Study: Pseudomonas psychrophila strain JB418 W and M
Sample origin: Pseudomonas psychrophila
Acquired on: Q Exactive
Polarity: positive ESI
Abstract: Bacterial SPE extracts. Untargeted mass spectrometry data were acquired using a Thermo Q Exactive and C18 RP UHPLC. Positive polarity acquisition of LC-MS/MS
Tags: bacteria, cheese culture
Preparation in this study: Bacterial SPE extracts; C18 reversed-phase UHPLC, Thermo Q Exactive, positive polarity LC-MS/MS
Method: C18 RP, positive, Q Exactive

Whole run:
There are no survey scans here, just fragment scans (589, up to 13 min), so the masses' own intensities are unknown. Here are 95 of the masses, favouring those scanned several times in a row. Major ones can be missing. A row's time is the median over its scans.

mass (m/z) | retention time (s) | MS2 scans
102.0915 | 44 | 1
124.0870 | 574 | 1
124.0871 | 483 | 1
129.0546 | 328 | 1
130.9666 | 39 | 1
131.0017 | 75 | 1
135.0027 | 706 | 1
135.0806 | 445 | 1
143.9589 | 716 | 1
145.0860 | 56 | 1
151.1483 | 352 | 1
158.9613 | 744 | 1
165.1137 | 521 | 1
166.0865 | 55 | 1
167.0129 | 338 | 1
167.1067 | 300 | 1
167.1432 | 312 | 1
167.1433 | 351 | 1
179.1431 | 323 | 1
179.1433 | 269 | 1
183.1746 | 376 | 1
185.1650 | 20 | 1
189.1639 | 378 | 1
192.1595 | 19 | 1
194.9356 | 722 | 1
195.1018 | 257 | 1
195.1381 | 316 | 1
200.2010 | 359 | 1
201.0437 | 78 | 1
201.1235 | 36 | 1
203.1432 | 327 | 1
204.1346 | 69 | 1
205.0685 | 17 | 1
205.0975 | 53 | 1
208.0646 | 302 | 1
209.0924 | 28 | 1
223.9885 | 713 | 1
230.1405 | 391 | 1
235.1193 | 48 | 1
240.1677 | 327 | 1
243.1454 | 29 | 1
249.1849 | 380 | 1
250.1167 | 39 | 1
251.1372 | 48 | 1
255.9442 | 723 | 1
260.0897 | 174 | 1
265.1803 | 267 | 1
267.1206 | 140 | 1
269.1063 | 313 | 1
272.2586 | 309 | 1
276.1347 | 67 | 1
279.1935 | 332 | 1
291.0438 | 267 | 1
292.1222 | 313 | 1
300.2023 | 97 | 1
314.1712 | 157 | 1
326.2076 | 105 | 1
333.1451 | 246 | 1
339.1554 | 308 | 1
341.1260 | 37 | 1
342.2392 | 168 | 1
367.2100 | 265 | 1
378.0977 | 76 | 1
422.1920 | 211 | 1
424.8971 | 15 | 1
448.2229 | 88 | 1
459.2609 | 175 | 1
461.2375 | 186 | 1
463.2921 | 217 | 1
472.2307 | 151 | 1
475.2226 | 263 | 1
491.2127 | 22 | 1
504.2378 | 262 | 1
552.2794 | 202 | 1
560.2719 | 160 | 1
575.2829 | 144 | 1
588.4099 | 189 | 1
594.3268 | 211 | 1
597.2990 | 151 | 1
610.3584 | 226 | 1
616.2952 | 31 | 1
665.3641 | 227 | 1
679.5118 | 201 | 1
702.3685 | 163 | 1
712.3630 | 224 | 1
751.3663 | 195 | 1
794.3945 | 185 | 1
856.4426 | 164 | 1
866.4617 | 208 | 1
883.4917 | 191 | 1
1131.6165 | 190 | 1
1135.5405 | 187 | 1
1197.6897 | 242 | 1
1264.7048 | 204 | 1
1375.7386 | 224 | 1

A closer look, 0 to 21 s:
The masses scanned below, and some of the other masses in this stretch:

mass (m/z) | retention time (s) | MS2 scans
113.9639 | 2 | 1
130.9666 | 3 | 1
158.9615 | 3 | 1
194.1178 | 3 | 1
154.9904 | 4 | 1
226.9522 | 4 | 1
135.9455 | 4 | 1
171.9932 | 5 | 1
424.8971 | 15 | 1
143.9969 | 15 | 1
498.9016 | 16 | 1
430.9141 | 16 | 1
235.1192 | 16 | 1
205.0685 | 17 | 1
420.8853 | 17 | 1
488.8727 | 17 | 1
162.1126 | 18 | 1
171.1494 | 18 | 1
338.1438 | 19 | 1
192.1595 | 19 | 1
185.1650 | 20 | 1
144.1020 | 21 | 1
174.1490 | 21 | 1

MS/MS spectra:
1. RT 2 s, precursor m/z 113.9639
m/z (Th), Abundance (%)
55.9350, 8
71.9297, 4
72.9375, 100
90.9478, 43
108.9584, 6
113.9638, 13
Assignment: Likely inorganic or metal-containing ion. Confidence 0.80.

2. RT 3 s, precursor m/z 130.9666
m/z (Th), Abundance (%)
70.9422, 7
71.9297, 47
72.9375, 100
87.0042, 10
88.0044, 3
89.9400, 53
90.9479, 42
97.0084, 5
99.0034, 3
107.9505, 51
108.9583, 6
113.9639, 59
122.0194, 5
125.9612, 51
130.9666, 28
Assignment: Likely inorganic or metal-containing ion. Confidence 0.80.

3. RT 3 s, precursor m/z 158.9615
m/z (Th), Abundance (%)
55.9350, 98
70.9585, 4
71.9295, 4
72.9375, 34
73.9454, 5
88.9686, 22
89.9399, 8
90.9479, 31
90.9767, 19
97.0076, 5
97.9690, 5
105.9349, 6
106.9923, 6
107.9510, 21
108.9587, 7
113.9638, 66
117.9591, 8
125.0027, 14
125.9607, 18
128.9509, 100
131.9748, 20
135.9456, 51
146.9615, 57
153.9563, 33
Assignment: Likely salt cluster ion. Confidence 0.80.

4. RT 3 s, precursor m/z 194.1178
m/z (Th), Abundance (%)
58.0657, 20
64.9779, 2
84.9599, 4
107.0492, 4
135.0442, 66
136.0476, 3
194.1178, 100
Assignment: [M]+ of C11H16NO2; best candidate, uncertain: (4-carboxyphenyl)methyl-trimethylazanium, C[N+](C)(C)Cc1ccc(C(=O)O)cc1. Confidence 0.57.
Ranked candidates for C11H16NO2 [M]+:
  (4-carboxyphenyl)methyl-trimethylazanium, C[N+](C)(C)Cc1ccc(C(=O)O)cc1, p=57%
  (3-carboxyphenyl)methyl-trimethylazanium, C[N+](C)(C)Cc1cccc(C(=O)O)c1, p=6%
  not listed, p=37%
Peaks:
  194.1178 = C11H16NO2+ precursor
  135.0442 = C8H7O2+ loss of C3H9N
  107.0492 = C7H7O+ loss of C4H9NO
  58.0657 = C3H8N+

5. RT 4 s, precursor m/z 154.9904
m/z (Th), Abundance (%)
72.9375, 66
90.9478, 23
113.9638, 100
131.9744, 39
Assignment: Likely inorganic or metal-containing ion. Confidence 0.80.

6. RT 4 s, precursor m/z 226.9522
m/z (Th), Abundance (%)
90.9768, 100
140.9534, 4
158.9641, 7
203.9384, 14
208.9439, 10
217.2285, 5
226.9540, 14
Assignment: Likely salt cluster ion. Confidence 0.80.

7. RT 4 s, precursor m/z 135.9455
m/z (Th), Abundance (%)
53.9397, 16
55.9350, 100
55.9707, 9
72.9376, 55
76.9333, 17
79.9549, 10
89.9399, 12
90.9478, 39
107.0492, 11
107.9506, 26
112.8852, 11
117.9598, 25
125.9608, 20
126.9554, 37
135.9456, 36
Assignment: Likely inorganic or metal-containing ion. Confidence 0.80.

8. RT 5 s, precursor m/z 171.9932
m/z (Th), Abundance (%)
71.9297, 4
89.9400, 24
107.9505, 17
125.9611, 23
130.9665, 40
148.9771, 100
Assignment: Likely inorganic or metal-containing ion. Confidence 0.80.

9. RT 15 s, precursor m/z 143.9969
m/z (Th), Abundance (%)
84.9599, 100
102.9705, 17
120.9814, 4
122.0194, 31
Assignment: Likely inorganic or metal-containing ion. Confidence 0.80.

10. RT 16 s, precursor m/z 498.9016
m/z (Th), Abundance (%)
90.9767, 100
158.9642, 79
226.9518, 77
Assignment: Likely salt cluster ion. Confidence 0.96.

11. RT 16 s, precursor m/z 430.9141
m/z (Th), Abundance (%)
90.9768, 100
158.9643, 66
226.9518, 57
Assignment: Likely salt cluster ion. Confidence 0.84.

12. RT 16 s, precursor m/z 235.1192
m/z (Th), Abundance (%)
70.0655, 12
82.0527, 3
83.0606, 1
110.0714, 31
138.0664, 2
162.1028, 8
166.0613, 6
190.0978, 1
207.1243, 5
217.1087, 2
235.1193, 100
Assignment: Neutral formula C11H14N4O2 ([M+H]+); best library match Cyclo(his-pro), SMILES O=C1NC(Cc2cnc[nH]2)C(=O)N2CCCC12.
Peaks:
  235.1193 = C11H15N4O2+ precursor
  217.1087 = C11H13N4O+ loss of H2O
  207.1243 = C10H15N4O+ loss of CO
  190.0978 = C10H12N3O+ loss of CH3NO
  166.0613 = C7H8N3O2+ loss of C4H7N
  162.1028 = C9H12N3+ loss of C2H3NO2
  138.0664 = C6H8N3O+ loss of C5H7NO
  110.0714 = C5H8N3+
  70.0655 = C4H8N+

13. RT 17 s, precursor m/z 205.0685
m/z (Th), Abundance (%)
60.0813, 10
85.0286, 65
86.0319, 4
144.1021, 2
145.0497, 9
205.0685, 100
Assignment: Mannitol, OCC(O)C(O)C(O)C(O)CO or a close isomer (C6H14O6, [M+Na]+). Confidence 0.93. Likely class: Organooxygen compounds.
Peaks:
  205.0685 = C6H14NaO6+ precursor
  145.0497 = C6H9O4+
  85.0286 = C4H5O2+

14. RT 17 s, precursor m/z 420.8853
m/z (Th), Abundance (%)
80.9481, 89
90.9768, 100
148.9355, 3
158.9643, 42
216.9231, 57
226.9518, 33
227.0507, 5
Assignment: Likely inorganic or metal-containing ion. Confidence 0.80.

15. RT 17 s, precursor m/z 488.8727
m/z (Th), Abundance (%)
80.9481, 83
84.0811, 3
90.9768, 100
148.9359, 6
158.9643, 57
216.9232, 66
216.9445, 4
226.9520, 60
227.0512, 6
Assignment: Likely inorganic or metal-containing ion. Confidence 0.80.

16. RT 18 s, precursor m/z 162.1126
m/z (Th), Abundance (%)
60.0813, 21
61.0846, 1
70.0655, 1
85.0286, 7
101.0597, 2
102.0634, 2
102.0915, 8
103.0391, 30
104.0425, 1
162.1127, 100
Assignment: Composition C7H16NO3+; not identified further. Confidence 1.00.
Peaks:
  162.1127 = C7H16NO3+ precursor
  103.0391 = C4H7O3+ loss of C3H9N
  102.0915 = C5H12NO+ loss of C2H4O2
  101.0597 = C5H9O2+ loss of C2H7NO
  85.0286 = C4H5O2+
  60.0813 = C3H10N+

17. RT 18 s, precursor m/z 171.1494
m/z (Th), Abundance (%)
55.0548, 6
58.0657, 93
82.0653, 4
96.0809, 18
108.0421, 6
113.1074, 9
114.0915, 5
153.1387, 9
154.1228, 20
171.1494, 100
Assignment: Likely formula C9H18N2O ([M+H]+, ion C9H19N2O+). Confidence 0.98.
Ranked candidates for C9H18N2O [M+H]+:
  CC1(C)CC(=NO)CC(C)(C)N1, p=38%
  not listed, p=62%
Peaks:
  171.1494 = C9H19N2O+ precursor
  154.1228 = C9H16NO+ loss of NH3
  153.1387 = C9H17N2+ loss of H2O
  114.0915 = C6H12NO+ loss of C3H7N
  113.1074 = C6H13N2+ loss of C3H6O
  96.0809 = C6H10N+ loss of C3H9NO
  58.0657 = C3H8N+
  55.0548 = C4H7+

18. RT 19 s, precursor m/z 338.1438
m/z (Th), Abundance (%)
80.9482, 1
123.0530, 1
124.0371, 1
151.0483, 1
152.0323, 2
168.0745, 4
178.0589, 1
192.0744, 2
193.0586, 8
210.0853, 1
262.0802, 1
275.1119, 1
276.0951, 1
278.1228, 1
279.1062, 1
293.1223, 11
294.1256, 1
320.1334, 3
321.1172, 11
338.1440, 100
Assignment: [M+Na]+ of C12H21N5O5; probably N2-Acetyl-glutaminyl-glutamamide, CC(=O)NC(CCC(N)=O)C(=O)NC(CCC(N)=O)C(N)=O or a near isomer. Confidence 0.77.
Peaks:
  338.1440 = C12H21N5NaO5+ precursor
  321.1172 = C12H18N4NaO5+ loss of NH3
  320.1334 = C12H19N5NaO4+ loss of H2O
  293.1223 = C11H18N4NaO4+ loss of CH3NO
  279.1062 = C10H16N4NaO4+ loss of C2H5NO
  278.1228 = C10H17N5NaO3+ loss of C2H4O2
  276.0951 = C11H15N3NaO4+ loss of CH6N2O
  275.1119 = C11H16N4NaO3+ loss of CH5NO2
  262.0802 = C10H13N3NaO4+ loss of C2H8N2O
  210.0853 = C7H13N3NaO3+
  193.0586 = C7H10N2NaO3+
  192.0744 = C7H11N3NaO2+
  178.0589 = C6H9N3NaO2+
  168.0745 = C5H11N3NaO2+
  152.0323 = C5H7NNaO3+
  151.0483 = C5H8N2NaO2+
  124.0371 = C4H7NNaO2+
  123.0530 = C4H8N2NaO+

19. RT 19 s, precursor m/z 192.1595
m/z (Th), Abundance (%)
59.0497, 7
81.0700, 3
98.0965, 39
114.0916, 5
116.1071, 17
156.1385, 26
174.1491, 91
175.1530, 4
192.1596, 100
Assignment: Triisopropanolamine, C9H21NO3, [M+H]+, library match (level 2). SMILES OC(C)CN(CC(C)O)CC(C)O.
Peaks:
  192.1596 = C9H22NO3+ precursor
  174.1491 = C9H20NO2+ loss of H2O
  156.1385 = C9H18NO+ loss of 2 H2O
  116.1071 = C6H14NO+ loss of C3H8O2
  114.0916 = C6H12NO+
  98.0965 = C6H12N+
  81.0700 = C6H9+
  59.0497 = C3H7O+

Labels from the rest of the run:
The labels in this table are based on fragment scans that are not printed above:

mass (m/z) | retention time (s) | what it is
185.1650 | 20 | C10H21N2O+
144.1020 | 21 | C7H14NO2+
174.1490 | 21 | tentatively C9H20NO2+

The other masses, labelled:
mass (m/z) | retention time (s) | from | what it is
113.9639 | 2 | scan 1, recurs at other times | probably an inorganic or metal-containing ion (perhaps background, or a peak's tail)
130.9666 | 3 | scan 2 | probably an inorganic or metal-containing ion
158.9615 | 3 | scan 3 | probably a salt cluster ion
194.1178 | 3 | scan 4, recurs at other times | tentatively (4-carboxyphenyl)methyl-trimethylazanium, C11H16NO2 [M]+, usually a lab contaminant (perhaps background, or a peak's tail)
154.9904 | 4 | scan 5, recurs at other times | probably an inorganic or metal-containing ion (perhaps background, or a peak's tail)
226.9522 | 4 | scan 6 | probably a salt cluster ion
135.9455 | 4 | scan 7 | probably an inorganic or metal-containing ion
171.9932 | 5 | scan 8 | probably an inorganic or metal-containing ion
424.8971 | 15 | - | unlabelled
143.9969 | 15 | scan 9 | probably an inorganic or metal-containing ion
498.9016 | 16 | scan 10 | probably a salt cluster ion
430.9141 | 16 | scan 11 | probably a salt cluster ion
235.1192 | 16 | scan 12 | putatively Cyclo(his-pro), C11H14N4O2 [M+H]+
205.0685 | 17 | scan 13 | Mannitol or an isomer, C6H14O6 [M+Na]+
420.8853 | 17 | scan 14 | probably an inorganic or metal-containing ion
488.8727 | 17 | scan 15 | probably an inorganic or metal-containing ion
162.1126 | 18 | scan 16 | C7H16NO3+
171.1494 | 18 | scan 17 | probably C9H18N2O [M+H]+
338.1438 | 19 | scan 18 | likely N2-Acetyl-glutaminyl-glutamamide or an isomer, C12H21N5O5 [M+Na]+
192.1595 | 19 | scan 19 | putatively Triisopropanolamine, C9H21NO3 [M+H]+, usually a lab contaminant